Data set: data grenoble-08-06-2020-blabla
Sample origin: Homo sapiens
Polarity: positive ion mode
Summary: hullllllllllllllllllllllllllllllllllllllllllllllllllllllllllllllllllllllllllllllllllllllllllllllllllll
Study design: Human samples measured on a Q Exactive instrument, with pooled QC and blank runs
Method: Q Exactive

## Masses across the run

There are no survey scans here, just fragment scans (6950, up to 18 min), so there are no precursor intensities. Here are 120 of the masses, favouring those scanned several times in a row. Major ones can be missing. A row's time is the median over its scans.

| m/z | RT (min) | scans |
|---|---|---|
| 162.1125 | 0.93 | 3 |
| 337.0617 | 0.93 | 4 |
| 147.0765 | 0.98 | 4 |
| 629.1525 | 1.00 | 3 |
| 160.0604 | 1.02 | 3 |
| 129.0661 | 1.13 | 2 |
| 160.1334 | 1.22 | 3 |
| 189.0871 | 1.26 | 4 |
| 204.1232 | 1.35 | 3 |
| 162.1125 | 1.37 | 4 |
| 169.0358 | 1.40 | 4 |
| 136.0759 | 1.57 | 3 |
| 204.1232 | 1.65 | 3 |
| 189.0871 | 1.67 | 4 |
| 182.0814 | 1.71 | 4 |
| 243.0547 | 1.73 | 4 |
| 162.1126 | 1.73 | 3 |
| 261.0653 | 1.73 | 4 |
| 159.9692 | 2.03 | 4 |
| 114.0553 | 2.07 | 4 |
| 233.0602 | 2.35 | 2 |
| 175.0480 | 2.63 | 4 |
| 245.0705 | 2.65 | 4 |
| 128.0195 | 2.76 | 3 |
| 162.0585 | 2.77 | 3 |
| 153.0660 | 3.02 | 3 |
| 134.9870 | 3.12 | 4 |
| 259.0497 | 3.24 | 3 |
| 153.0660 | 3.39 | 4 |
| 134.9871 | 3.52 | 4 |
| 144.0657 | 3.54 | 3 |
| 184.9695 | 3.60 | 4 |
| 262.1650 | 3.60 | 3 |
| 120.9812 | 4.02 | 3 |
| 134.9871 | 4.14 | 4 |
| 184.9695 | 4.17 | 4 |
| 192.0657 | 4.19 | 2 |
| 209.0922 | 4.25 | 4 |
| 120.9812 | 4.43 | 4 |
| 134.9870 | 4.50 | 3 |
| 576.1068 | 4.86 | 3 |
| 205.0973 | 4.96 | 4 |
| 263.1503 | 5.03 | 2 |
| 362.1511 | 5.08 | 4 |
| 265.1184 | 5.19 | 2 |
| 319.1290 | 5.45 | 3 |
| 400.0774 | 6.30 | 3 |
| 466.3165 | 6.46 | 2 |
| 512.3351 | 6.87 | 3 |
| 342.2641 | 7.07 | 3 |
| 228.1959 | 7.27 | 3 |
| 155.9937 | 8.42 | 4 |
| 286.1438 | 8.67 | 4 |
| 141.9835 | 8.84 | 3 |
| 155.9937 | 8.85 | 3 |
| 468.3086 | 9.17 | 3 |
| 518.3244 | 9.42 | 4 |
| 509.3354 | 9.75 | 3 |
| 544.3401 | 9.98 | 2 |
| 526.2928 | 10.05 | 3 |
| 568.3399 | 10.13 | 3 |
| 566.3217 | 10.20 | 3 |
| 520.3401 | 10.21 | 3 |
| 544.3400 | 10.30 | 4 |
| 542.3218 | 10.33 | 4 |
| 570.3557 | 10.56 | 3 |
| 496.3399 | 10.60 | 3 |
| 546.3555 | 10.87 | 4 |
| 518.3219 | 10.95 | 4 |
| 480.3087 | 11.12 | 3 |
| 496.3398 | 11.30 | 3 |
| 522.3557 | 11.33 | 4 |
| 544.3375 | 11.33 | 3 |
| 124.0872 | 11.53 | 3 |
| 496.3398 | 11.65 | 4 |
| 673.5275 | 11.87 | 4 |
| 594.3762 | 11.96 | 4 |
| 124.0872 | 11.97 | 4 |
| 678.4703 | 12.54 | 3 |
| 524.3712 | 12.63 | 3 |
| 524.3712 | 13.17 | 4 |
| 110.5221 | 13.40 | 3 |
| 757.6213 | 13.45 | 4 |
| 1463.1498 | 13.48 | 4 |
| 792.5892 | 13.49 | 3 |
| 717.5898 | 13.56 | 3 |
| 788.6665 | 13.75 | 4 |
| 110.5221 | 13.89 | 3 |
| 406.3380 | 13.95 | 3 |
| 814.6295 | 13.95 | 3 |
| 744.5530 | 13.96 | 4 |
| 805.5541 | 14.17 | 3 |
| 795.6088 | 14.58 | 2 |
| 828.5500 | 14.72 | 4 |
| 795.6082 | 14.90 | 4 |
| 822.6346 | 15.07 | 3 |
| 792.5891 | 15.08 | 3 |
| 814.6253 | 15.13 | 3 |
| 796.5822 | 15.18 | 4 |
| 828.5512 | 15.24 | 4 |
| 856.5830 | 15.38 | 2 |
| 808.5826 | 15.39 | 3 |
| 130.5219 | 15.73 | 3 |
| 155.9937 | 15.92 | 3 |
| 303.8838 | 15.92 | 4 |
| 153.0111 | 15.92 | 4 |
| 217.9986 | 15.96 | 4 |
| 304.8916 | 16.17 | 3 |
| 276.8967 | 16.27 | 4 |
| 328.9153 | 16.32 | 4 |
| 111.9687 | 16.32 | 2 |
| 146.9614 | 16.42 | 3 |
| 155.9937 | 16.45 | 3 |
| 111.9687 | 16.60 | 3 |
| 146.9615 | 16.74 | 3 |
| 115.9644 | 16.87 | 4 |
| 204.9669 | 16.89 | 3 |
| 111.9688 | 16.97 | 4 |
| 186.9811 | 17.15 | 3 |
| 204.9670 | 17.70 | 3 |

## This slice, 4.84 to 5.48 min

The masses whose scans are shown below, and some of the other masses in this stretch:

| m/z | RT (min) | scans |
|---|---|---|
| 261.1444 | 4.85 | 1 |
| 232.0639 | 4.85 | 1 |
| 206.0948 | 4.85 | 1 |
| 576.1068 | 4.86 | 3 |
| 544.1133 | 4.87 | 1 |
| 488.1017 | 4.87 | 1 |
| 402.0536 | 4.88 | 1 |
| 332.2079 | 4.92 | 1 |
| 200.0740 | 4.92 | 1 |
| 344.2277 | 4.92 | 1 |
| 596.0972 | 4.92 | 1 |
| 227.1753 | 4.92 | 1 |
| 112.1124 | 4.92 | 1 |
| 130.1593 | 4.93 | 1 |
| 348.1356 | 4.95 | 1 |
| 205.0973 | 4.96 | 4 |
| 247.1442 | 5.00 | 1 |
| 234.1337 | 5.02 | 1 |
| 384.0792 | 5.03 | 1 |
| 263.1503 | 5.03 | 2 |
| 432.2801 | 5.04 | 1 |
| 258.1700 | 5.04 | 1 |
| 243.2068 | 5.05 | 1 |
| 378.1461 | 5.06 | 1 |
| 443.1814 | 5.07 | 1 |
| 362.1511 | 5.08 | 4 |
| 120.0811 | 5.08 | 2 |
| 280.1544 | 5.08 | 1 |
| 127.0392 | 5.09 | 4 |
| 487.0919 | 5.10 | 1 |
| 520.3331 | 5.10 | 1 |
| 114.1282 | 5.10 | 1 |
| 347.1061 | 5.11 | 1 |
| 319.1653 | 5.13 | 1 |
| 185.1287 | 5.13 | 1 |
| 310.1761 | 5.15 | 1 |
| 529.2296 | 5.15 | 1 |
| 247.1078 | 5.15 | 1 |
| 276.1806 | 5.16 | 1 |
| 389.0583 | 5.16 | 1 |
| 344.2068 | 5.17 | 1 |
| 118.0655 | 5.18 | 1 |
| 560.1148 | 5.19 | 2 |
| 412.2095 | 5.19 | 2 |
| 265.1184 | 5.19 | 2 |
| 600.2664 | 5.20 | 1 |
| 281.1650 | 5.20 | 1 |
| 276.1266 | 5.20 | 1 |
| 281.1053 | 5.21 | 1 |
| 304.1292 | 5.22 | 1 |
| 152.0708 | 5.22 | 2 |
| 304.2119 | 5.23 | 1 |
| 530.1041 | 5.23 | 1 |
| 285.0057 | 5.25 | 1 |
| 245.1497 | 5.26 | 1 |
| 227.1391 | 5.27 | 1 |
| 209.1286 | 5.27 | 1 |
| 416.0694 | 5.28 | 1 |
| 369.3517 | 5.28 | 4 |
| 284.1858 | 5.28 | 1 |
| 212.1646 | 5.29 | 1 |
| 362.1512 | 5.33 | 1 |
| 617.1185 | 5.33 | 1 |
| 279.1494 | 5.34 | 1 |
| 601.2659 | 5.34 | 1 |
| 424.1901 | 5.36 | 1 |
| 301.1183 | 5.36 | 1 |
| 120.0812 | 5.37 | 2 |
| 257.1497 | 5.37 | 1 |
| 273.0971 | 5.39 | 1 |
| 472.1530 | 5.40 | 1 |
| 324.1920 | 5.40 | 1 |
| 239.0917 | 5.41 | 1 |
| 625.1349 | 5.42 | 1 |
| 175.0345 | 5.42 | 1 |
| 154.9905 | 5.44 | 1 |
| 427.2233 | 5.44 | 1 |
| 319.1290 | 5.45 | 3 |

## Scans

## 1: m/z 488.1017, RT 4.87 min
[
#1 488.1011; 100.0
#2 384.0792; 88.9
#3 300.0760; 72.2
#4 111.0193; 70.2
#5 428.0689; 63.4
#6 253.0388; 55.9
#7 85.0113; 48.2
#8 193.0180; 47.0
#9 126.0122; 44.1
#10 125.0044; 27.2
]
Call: Ion C16H22N7O7S2+, likely [M+H]+ of C16H21N7O7S2; structure open. Confidence 0.87.
Fragment ions:
- 488.1011: C16H22N7O7S2+ (precursor)
- 253.0388: C8H13O7S+
- 126.0122: C4H4N3S+
- 125.0044: C4H3N3S+•
- 111.0193: C4H3N2O2+
- 85.0113: C4H5S+

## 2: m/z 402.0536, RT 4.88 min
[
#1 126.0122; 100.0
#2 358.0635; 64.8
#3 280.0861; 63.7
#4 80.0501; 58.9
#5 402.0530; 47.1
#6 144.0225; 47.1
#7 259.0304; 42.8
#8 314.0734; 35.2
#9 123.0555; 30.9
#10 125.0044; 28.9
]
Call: Ion C13H16N5O6S2+, likely [M+H]+ of C13H15N5O6S2; structure open. Confidence 0.97. Class: Lactams.
Possible structures for C13H15N5O6S2 [M+H]+ (probability):
- CON=C(C(=O)NC(C(=O)O)C1NC(C(=O)O)=CCS1)c1csc(N)n1: 46%
- none of these: 54%
Fragment ions:
- 402.0530: C13H16N5O6S2+ (precursor)
- 144.0225: C4H6N3OS+
- 126.0122: C4H4N3S+
- 125.0044: C4H3N3S+•
- 123.0555: C6H7N2O+
- 80.0501: C5H6N+

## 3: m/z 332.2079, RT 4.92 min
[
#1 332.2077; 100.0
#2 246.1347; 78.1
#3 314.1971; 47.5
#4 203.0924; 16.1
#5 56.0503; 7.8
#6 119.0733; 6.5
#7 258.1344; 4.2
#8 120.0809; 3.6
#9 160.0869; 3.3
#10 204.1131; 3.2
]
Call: Ion formula C17H26N5O2+; adduct and structure open.

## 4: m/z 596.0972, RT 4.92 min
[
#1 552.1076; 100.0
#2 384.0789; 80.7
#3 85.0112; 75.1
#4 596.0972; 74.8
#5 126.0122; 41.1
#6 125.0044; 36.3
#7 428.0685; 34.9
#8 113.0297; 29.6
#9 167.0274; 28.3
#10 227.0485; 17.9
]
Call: Unassigned.

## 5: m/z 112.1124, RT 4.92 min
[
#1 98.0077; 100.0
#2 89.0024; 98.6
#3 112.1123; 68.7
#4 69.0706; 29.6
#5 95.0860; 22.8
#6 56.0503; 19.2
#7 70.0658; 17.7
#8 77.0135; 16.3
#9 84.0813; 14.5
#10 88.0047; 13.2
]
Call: Ion formula C7H14N+; adduct and structure open. Possibly formed in the source.

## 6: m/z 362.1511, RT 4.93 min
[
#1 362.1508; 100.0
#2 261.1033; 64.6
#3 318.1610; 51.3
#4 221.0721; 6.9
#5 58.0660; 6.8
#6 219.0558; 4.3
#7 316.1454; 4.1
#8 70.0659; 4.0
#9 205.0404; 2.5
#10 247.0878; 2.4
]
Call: C18H20FN3O4, seen as [M+H]+. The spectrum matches Levofloxacin, CC1COc2c(N3CCN(C)CC3)c(F)cc3c(=O)c(C(=O)O)cn1c23 (MSI level 2). Class: Quinolines and derivatives.
Fragment ions:
- 362.1508: C18H21FN3O4+ (precursor)
- 261.1033: C17H13N2O+
- 221.0721: C11H10FN2O2+
- 70.0659: C4H8N+
- 58.0660: C3H8N+

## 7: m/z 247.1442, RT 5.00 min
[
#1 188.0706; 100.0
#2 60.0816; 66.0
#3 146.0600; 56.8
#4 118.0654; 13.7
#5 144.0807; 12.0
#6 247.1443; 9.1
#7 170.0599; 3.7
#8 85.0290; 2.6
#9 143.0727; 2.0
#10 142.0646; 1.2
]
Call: Best structure, with high confidence: Hypaphorine, C[N+](C)(C)C(Cc1c[nH]c2ccccc12)C(=O)O (C14H19N2O2, [M]+). Confidence 0.90. Class: Carboxylic acids and derivatives.
Possible structures for C14H19N2O2 [M]+ (probability):
- Hypaphorine, C[N+](C)(C)C(Cc1c[nH]c2ccccc12)C(=O)O: 90%
- none of these: 10%
Fragment ions:
- 247.1443: C14H19N2O2+ (precursor)
- 188.0706: C11H10NO2+
- 146.0600: C9H8NO+
- 144.0807: C10H10N+
- 118.0654: C8H8N+
- 60.0816: C3H10N+ protonated trimethylamine

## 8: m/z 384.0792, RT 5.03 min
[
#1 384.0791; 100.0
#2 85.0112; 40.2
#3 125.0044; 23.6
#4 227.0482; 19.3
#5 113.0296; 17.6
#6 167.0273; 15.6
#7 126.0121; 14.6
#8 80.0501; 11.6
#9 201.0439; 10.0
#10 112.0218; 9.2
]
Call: Ion C14H18N5O4S2+, likely [M+H]+ of C14H17N5O4S2; structure open. Confidence 0.88.
Possible structures for C14H17N5O4S2 [M+H]+ (probability):
- COCC1=CSC2C(NC(=O)C(=NOC)c3csc(N)n3)C(=O)N2C1 (in silico): 11%
- none of these: 89%
Fragment ions:
- 384.0791: C14H18N5O4S2+ (precursor)
- 227.0482: C7H9N5O2S+•
- 201.0439: C6H9N4O2S+
- 167.0273: C7H7N2OS+
- 126.0121: C4H4N3S+
- 125.0044: C4H3N3S+•
- 112.0218: C5H6NS+
- 85.0112: C4H5S+
- 80.0501: C5H6N+

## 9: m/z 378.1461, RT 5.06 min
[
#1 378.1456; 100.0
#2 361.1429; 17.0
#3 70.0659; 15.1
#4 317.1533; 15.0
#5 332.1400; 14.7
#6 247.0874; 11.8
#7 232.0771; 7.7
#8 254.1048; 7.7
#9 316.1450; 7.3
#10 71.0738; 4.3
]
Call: Level 2: Levofloxacin N-oxide | C18H20FN3O5 | [M+H]+ | C1C[N+](C)([O-])CCN1c1c(F)cc2c(=O)c(C(=O)O)cn3c2c1OCC3C.
Fragment ions:
- 378.1456: C18H21FN3O5+ (precursor)
- 247.0874: C16H11N2O+
- 70.0659: C4H8N+

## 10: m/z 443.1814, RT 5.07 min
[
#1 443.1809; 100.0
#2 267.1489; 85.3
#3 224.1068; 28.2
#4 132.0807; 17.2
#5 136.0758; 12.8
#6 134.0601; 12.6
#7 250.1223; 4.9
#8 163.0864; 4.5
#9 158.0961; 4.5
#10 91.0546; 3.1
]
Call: Ion C23H27N2O7+, likely [M+H]+ of C23H26N2O7; structure open.

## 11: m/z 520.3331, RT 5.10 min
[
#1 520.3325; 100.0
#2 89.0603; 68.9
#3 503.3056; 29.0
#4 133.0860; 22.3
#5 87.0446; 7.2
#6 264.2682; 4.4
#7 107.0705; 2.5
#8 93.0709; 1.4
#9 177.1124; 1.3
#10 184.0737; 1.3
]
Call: Best structure, with high confidence: undecaethylene glycol, OCCOCCOCCOCCOCCOCCOCCOCCOCCOCCOCCO (C22H46O12, [M+NH4]+). Confidence 0.93. Class: Organooxygen compounds.
Possible structures for C22H46O12 [M+NH4]+ (probability):
- undecaethylene glycol, OCCOCCOCCOCCOCCOCCOCCOCCOCCOCCOCCO: 93%
- none of these: 7%
Fragment ions:
- 520.3325: C22H50NO12+ (precursor)
- 133.0860: C6H13O3+
- 89.0603: C4H9O2+
- 87.0446: C4H7O2+

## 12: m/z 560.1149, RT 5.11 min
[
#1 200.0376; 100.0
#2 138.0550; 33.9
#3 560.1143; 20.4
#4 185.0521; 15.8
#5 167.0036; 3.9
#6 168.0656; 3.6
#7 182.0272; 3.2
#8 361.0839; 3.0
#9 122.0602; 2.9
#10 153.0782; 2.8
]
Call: Ion C22H24F2N3O10S+, likely [M+H]+ of C22H23F2N3O10S; structure open. Confidence 0.75.
Possible structures for C22H23F2N3O10S [M+H]+ (probability):
- COc1ccnc(CS(=O)c2nc3ccc(OC(F)F)cc3n2C2OC(C(=O)O)C(O)C(O)C2O)c1OC (in silico): 17%
- none of these: 83%
Fragment ions:
- 560.1143: C22H24F2N3O10S+ (precursor)
- 138.0550: C7H8NO2+

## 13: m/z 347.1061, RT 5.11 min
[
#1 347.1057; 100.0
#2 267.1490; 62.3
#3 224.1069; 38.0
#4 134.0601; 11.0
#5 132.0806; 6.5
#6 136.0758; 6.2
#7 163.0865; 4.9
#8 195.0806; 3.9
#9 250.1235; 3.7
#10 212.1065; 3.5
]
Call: Low-mass fragments fit 136.0758 C8H10NO+, 134.0601 C8H8NO+.

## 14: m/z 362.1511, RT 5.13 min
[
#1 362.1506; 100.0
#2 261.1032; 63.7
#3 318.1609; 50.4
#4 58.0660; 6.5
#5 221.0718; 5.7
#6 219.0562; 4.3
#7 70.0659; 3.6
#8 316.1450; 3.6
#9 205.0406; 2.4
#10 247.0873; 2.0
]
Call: Neutral formula C18H20FN3O4 ([M+H]+); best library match Levofloxacin, SMILES C(=O)(O)c1cn2c3c(c(N4CCN(C)CC4)c(F)cc3c1=O)OCC2C. Belongs to Quinolines and derivatives.
Fragment ions:
- 362.1506: C18H21FN3O4+ (precursor)
- 261.1032: C17H13N2O+
- 247.0873: C16H11N2O+
- 205.0406: C10H6FN2O2+
- 70.0659: C4H8N+
- 58.0660: C3H8N+

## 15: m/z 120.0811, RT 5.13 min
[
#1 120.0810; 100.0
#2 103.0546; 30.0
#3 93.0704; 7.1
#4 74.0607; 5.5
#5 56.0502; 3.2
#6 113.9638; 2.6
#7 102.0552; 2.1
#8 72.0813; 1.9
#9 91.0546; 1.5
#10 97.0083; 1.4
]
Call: Ion formula C8H10N+; adduct and structure open. Confidence 1.00.
Fragment ions:
- 120.0810: C8H10N+ (precursor)
- 103.0546: C8H7+
- 93.0704: C7H9+
- 91.0546: C7H7+
- 56.0502: C3H6N+

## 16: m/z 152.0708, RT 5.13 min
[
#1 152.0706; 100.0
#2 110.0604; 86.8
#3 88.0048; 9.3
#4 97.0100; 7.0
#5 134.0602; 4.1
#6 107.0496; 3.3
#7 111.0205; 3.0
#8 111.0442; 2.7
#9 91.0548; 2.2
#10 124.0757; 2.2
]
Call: C8H9NO2, [M+H]+: Acetaminophen or an isomer (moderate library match). CC(=O)Nc1ccc(O)cc1 Alternative with the same formula: 2-Acetamidophenol (CC(=O)Nc1ccccc1O). (Phenols).
Fragment ions:
- 152.0706: C8H10NO2+ (precursor)
- 134.0602: C8H8NO+
- 111.0442: C6H7O2+
- 110.0604: C6H8NO+

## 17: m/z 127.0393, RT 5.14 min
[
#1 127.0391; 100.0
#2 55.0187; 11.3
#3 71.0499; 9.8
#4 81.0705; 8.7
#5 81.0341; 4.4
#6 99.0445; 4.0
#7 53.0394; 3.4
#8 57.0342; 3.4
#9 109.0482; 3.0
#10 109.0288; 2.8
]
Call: Ion formula C6H7O3+; adduct and structure open. Possibly formed in the source. Confidence 1.00.
Fragment ions:
- 127.0391: C6H7O3+ (precursor)
- 109.0288: C6H5O2+
- 99.0445: C5H7O2+
- 81.0341: C5H5O+
- 71.0499: C4H7O+
- 57.0342: C3H5O+
- 55.0187: C3H3O+
- 53.0394: C4H5+

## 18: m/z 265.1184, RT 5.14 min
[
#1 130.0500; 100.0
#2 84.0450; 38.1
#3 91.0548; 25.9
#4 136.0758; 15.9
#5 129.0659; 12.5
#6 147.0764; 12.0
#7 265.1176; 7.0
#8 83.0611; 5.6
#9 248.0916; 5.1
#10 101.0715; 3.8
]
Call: [M+H]+ of Phenylacetylglutamine (C13H16N2O4); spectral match. NC(=O)CCC(NC(=O)Cc1ccccc1)C(=O)O. Compound class: Carboxylic acids and derivatives.
Fragment ions:
- 265.1176: C13H17N2O4+ (precursor)
- 147.0764: C5H11N2O3+
- 136.0758: C8H10NO+
- 130.0500: C5H8NO3+
- 129.0659: C5H9N2O2+
- 101.0715: C4H9N2O+
- 91.0548: C7H7+ benzyl/tropylium
- 84.0450: C4H6NO+
- 83.0611: C4H7N2+

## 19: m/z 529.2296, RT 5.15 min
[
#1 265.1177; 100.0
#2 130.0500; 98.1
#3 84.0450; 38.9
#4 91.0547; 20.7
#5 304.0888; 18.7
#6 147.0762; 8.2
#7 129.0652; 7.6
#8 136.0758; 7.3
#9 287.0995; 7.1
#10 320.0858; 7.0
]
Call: Appears at about the same time as scan 18, and the two masses fit one molecule, C13H16N2O4, as [M+H]+ there and [2M+H]+ here. That would make the ion C26H33N4O8+.
Fragment ions:
- 304.0888: C23H12O+•
- 287.0995: C10H15N4O6+
- 147.0762: C5H11N2O3+
- 136.0758: C8H10NO+
- 130.0500: C5H8NO3+
- 91.0547: C7H7+
- 84.0450: C4H6NO+

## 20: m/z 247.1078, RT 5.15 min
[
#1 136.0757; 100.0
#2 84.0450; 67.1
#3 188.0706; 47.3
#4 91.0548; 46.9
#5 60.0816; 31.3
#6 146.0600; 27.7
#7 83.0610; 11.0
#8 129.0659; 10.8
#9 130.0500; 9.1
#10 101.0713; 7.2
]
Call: Comes out with scan 18, and the two masses fit one molecule, C13H16N2O4, as [M+H]+ there and [M+H-H2O]+ here. Likely Phenylacetylglutamine, NC(=O)CCC(NC(=O)Cc1ccccc1)C(=O)O (C13H16N2O4, [M+H-H2O]+). Confidence 0.76. Class: Carboxylic acids and derivatives.
Possible structures for C13H16N2O4 [M+H-H2O]+ (probability):
- Phenylacetylglutamine, NC(=O)CCC(NC(=O)Cc1ccccc1)C(=O)O: 76%
- none of these: 24%
Fragment ions:
- 188.0706: C11H10NO2+
- 146.0600: C9H8NO+
- 136.0757: C8H10NO+
- 130.0500: C5H8NO3+
- 129.0659: C5H9N2O2+
- 101.0713: C4H9N2O+
- 91.0548: C7H7+ benzyl/tropylium
- 84.0450: C4H6NO+
- 83.0610: C4H7N2+
- 60.0816: C3H10N+

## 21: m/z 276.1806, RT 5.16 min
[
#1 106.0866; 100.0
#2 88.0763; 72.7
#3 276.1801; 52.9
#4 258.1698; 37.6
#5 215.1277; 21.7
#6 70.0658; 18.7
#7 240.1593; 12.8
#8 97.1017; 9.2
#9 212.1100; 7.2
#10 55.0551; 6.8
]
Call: Ion C13H26NO5+, likely [M+H]+ of C13H25NO5; structure open. Confidence 0.96.
Possible structures for C13H25NO5 [M+H]+ (probability):
- O=C(O)CCCCCCCC(=O)OCCNCCO (in silico): 19%
- O=C(O)CCCCCCCC(=O)N(CCO)CCO (in silico): 5%
- none of these: 76%
Fragment ions:
- 276.1801: C13H26NO5+ (precursor)
- 215.1277: C11H19O4+
- 106.0866: C4H12NO2+
- 97.1017: C7H13+
- 88.0763: C4H10NO+
- 70.0658: C4H8N+
- 55.0551: C4H7+

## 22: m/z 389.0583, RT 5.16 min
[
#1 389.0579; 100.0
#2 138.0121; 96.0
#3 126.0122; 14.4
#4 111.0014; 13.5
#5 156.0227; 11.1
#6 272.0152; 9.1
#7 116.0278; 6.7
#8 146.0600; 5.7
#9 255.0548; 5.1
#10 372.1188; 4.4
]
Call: Formula only (level 4): ion C14H10FN8O3S+; adduct uncertain.
Fragment ions:
- 389.0579: C14H10FN8O3S+ (precursor)
- 156.0227: C5H6N3OS+
- 138.0121: C5H4N3S+
- 126.0122: C4H4N3S+
- 111.0014: C4H3N2S+

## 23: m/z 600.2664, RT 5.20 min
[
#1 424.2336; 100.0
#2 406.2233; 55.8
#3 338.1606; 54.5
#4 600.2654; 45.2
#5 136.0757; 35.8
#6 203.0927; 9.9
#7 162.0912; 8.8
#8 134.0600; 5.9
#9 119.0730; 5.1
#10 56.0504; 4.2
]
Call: Ion C29H38N5O9+, likely [M+H]+ of C29H37N5O9; structure open. Confidence 0.93. Class: Diazinanes.
Possible structures for C29H37N5O9 [M+H]+ (probability):
- CCC(C(C)OC1OC(C(=O)O)C(O)C(O)C1O)n1ncn(-c2ccc(N3CCN(c4ccc(O)cc4)CC3)cc2)c1=O (in silico): 9%
- CCC(C(C)O)n1ncn(-c2ccc(N3CCN(c4ccc(OC5OC(C(=O)O)C(O)C(O)C5O)cc4)CC3)cc2)c1=O (in silico): 7%
- none of these: 84%
Fragment ions:
- 600.2654: C29H38N5O9+ (precursor)
- 424.2336: C22H34NO7+
- 406.2233: C22H32NO6+
- 338.1606: C17H24NO6+
- 162.0912: C10H12NO+
- 136.0757: C8H10NO+
- 134.0600: C8H8NO+
- 56.0504: C3H6N+

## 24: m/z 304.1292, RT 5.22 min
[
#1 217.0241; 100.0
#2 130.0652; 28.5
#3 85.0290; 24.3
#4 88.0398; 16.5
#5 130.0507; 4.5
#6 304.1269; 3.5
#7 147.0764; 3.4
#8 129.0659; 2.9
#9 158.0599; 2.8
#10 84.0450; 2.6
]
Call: Best ion formula, uncertain: C15H18N3O4+.

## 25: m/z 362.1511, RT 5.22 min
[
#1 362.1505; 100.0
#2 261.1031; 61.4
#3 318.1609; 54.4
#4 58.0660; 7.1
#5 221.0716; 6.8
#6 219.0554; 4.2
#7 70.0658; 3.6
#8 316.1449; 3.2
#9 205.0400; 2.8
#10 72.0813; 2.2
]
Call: Putatively Levofloxacin (C18H20FN3O4, [M+H]+): C1CN(c2c(F)cc3c(=O)c(C(=O)O)cn4c3c2OCC4C)CCN1C. Belongs to Organoheterocyclic compounds > Quinolines and derivatives.
Fragment ions:
- 362.1505: C18H21FN3O4+ (precursor)
- 261.1031: C17H13N2O+
- 72.0813: C4H10N+
- 70.0658: C4H8N+
- 58.0660: C3H8N+

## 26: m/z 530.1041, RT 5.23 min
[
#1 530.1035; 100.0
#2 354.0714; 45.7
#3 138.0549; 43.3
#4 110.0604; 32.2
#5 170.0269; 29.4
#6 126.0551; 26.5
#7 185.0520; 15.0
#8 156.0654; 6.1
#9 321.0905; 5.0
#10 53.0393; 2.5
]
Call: Low-mass fragments fit 126.0551 C6H8NO2+, 110.0604 C6H8NO+, 53.0393 C4H5+.

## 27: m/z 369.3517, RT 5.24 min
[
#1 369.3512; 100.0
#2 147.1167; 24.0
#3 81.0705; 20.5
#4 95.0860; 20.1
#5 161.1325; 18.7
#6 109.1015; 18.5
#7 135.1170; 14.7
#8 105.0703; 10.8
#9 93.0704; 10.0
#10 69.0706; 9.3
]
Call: Ion formula C27H45+; adduct and structure open. Confidence 1.00. Class: Steroids and steroid derivatives.
Possible structures (probability):
- Cholestan-3-One, CC(C)CCCC(C)C1CCC2C3CCC4CC(=O)CCC4(C)C3CCC12C as [M+H-H2O]+: 18%
- 5-beta-cholestan-3-beta,6-beta-diol, CC(C)CCCC(C)C1CCC2C3CC(O)C4CC(O)CCC4(C)C3CCC12C as [M+H-2H2O]+: 7%
- 5beta-cholestane-3alpha,7alpha-diol, CC(C)CCCC(C)C1CCC2C3C(O)CC4CC(O)CCC4(C)C3CCC12C as [M+H-2H2O]+: 6%
- 5alpha-Hydroxycholesterol, CC(C)CCCC(C)C1CCC2C3CCC4(O)CC(O)CCC4(C)C3CCC12C as [M+H-2H2O]+: 6%
- CC(C)CCCC(C)C1CCC2C3CCC4CC(O)CC(O)C4(C)C3CCC12C as [M+H-2H2O]+: 5%
- none of these: 58%
Fragment ions:
- 369.3512: C27H45+ (precursor)
- 161.1325: C12H17+
- 147.1167: C11H15+
- 135.1170: C10H15+
- 109.1015: C8H13+
- 105.0703: C8H9+
- 95.0860: C7H11+
- 93.0704: C7H9+
- 81.0705: C6H9+
- 69.0706: C5H9+

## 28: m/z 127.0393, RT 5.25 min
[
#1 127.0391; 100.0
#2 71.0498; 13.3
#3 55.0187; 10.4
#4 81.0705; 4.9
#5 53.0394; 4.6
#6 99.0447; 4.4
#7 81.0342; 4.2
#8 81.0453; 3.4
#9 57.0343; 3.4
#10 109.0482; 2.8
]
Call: Ion formula C6H7O3+; adduct and structure open. Confidence 1.00. Class: Pyrans.
Fragment ions:
- 127.0391: C6H7O3+ (precursor)
- 99.0447: C5H7O2+
- 81.0342: C5H5O+
- 71.0498: C4H7O+
- 57.0343: C3H5O+
- 55.0187: C3H3O+
- 53.0394: C4H5+

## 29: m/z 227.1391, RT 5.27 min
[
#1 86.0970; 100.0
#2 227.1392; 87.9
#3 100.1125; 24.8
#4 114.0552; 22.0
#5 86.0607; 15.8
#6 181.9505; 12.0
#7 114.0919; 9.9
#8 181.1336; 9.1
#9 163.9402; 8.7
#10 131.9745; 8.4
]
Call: Ion C11H19N2O3+, likely [M+H]+ of C11H18N2O3; structure open. Confidence 0.96. Class: Carboxylic acids and derivatives.
Possible structures for C11H18N2O3 [M+H]+ (probability):
- cyclo(L-Leu-L-4-Hyp), CC(C)CC1NC(=O)C2CC(O)CN2C1=O: 10%
- CC(C)CC1NC(=O)C2C(O)CCN2C1=O: 6%
- CCC(C)C1NC(=O)C2CC(O)CN2C1=O: 4%
- CCC(C)C1NC(=O)C2CCC(O)N2C1=O: 4%
- none of these: 76%
Fragment ions:
- 227.1392: C11H19N2O3+ (precursor)
- 181.1336: C10H17N2O+
- 114.0919: C6H12NO+
- 114.0552: C5H8NO2+
- 100.1125: C6H14N+
- 86.0970: C5H12N+
- 86.0607: C4H8NO+

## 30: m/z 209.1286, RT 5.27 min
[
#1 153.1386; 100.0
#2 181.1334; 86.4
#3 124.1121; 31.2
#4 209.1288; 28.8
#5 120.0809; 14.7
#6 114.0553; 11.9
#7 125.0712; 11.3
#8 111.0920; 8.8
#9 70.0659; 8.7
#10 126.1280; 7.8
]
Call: Ion formula C11H17N2O2+; adduct and structure open. Confidence 0.94.
Fragment ions:
- 209.1288: C11H17N2O2+ (precursor)
- 181.1334: C10H17N2O+
- 153.1386: C9H17N2+
- 126.1280: C8H16N+
- 125.0712: C6H9N2O+
- 124.1121: C8H14N+
- 120.0809: C8H10N+
- 114.0553: C5H8NO2+
- 111.0920: C6H11N2+
- 70.0659: C4H8N+

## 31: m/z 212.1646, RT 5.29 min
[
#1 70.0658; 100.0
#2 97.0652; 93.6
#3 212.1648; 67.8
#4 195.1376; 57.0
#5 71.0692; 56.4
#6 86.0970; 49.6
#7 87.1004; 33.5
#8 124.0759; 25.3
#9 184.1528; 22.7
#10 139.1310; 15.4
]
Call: Ion formula C12H22NO2+; adduct and structure open. Confidence 0.97.
Fragment ions:
- 212.1648: C12H22NO2+ (precursor)
- 124.0759: C7H10NO+
- 97.0652: C6H9O+
- 86.0970: C5H12N+
- 70.0658: C4H8N+

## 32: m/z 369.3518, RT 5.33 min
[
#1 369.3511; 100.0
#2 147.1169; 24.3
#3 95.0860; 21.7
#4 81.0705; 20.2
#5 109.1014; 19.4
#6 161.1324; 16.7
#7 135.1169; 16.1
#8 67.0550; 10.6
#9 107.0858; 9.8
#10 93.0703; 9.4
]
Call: Ion formula C27H45+; adduct and structure open. Confidence 1.00. Class: Steroids and steroid derivatives.
Fragment ions:
- 369.3511: C27H45+ (precursor)
- 161.1324: C12H17+
- 147.1169: C11H15+
- 135.1169: C10H15+
- 109.1014: C8H13+
- 107.0858: C8H11+
- 95.0860: C7H11+
- 93.0703: C7H9+
- 81.0705: C6H9+
- 67.0550: C5H7+

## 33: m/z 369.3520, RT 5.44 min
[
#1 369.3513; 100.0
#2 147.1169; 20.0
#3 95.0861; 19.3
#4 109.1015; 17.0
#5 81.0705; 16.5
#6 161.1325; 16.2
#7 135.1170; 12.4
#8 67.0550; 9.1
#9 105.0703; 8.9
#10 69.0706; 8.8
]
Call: Ion formula C27H45+; adduct and structure open. Confidence 1.00. Class: Steroids and steroid derivatives.
Possible structures (probability):
- Cholestan-3-One, CC(C)CCCC(C)C1CCC2C3CCC4CC(=O)CCC4(C)C3CCC12C as [M+H-H2O]+: 18%
- 5-beta-cholestan-3-beta,6-beta-diol, CC(C)CCCC(C)C1CCC2C3CC(O)C4CC(O)CCC4(C)C3CCC12C as [M+H-2H2O]+: 7%
- 5beta-cholestane-3alpha,7alpha-diol, CC(C)CCCC(C)C1CCC2C3C(O)CC4CC(O)CCC4(C)C3CCC12C as [M+H-2H2O]+: 6%
- 5alpha-Hydroxycholesterol, CC(C)CCCC(C)C1CCC2C3CCC4(O)CC(O)CCC4(C)C3CCC12C as [M+H-2H2O]+: 6%
- CC(C)CCCC(C)C1CCC2C3CCC4CC(O)CC(O)C4(C)C3CCC12C as [M+H-2H2O]+: 5%
- none of these: 58%
Fragment ions:
- 369.3513: C27H45+ (precursor)
- 161.1325: C12H17+
- 147.1169: C11H15+
- 135.1170: C10H15+
- 109.1015: C8H13+
- 105.0703: C8H9+
- 95.0861: C7H11+
- 81.0705: C6H9+
- 69.0706: C5H9+
- 67.0550: C5H7+

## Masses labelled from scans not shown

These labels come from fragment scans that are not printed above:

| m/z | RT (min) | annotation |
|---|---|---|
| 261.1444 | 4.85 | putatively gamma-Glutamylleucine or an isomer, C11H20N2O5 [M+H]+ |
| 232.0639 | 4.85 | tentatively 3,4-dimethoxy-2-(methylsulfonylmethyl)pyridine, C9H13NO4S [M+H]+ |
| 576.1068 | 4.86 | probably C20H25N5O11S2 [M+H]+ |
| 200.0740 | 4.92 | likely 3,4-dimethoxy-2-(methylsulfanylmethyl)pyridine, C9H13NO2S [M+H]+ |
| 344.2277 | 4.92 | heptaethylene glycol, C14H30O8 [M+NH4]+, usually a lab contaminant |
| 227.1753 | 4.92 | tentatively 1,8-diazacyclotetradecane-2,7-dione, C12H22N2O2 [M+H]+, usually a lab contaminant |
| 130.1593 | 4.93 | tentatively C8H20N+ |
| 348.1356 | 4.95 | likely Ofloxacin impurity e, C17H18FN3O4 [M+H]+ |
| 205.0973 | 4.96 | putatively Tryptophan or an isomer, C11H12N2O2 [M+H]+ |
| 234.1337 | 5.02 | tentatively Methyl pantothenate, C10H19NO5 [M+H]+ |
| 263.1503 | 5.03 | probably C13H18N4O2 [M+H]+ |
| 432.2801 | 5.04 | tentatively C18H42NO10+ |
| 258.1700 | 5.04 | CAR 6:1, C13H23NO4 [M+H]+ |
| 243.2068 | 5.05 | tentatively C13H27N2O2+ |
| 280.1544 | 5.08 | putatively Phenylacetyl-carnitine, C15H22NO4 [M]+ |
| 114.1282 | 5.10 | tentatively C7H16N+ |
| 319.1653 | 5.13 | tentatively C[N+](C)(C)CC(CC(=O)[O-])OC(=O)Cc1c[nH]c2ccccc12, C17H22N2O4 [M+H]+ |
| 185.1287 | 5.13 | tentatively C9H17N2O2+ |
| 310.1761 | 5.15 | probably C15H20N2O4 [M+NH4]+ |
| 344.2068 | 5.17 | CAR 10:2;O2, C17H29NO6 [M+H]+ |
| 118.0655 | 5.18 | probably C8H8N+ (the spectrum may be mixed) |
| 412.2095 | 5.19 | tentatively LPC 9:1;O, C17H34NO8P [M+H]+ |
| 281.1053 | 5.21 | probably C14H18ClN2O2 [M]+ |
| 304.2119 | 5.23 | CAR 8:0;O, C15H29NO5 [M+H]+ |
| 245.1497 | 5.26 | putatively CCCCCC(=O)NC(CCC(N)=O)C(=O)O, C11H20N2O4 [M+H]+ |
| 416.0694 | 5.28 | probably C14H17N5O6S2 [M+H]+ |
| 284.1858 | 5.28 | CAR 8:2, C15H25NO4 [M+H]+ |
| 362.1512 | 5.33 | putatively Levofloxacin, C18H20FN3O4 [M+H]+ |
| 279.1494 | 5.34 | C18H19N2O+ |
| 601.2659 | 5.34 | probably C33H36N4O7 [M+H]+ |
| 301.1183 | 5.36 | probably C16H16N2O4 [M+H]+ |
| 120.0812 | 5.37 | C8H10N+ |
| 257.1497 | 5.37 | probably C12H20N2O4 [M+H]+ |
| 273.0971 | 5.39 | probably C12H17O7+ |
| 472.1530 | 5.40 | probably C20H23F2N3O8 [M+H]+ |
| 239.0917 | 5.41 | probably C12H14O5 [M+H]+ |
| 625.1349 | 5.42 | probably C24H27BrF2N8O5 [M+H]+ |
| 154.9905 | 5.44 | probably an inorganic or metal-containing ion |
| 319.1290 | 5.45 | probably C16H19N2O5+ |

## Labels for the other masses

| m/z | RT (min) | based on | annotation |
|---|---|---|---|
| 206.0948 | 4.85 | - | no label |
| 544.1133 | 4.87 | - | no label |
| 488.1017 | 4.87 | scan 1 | probably C16H21N7O7S2 [M+H]+ |
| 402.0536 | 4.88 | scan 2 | probably C13H15N5O6S2 [M+H]+ |
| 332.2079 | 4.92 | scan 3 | probably C17H26N5O2+ |
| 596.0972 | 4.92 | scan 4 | no label |
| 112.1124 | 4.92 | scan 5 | probably C7H14N+ |
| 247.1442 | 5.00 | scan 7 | Hypaphorine, C14H19N2O2 [M]+ |
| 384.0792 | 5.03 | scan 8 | probably C14H17N5O4S2 [M+H]+ |
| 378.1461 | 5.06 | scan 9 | putatively Levofloxacin N-oxide, C18H20FN3O5 [M+H]+ |
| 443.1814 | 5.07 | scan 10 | probably C23H26N2O7 [M+H]+ |
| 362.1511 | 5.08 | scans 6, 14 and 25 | putatively Levofloxacin, C18H20FN3O4 [M+H]+ |
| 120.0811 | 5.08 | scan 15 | C8H10N+ |
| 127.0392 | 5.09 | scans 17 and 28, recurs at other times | C6H7O3+ (perhaps background, or a peak's tail) |
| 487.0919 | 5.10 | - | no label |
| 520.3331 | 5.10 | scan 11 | undecaethylene glycol, C22H46O12 [M+NH4]+, usually a lab contaminant |
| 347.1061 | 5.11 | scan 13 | no label |
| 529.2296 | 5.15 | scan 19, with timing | probably [2M+H]+ of the molecule that gives 265.1184 (putatively Phenylacetylglutamine) |
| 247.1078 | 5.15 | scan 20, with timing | probably [M+H-H2O]+ of the molecule that gives 265.1184 (putatively Phenylacetylglutamine) |
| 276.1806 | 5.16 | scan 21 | probably C13H25NO5 [M+H]+ |
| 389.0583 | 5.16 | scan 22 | C14H10FN8O3S+ |
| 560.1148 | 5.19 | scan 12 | probably C22H23F2N3O10S [M+H]+ |
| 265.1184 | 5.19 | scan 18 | putatively Phenylacetylglutamine, C13H16N2O4 [M+H]+ |
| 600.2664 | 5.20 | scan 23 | probably C29H37N5O9 [M+H]+ |
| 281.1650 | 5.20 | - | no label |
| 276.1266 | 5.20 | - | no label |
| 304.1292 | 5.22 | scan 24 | tentatively C15H18N3O4+ |
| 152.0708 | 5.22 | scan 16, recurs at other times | tentatively Acetaminophen or an isomer, C8H9NO2 [M+H]+ (perhaps background, or a peak's tail) |
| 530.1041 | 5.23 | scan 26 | no label |
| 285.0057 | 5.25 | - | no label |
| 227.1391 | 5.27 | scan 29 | probably C11H18N2O3 [M+H]+ |
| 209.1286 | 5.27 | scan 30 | C11H17N2O2+ |
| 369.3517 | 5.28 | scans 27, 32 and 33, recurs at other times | C27H45+ (perhaps background, or a peak's tail) |
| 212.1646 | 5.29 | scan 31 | C12H22NO2+ |
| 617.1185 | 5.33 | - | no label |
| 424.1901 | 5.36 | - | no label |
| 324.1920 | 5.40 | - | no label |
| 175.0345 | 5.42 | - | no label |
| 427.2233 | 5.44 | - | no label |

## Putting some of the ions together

- At 5.19 min, 3 masses probably come from one molecule, putatively Phenylacetylglutamine (C13H16N2O4): 265.1184 [M+H]+, 247.1078 [M+H-H2O]+ and 529.2296 [2M+H]+.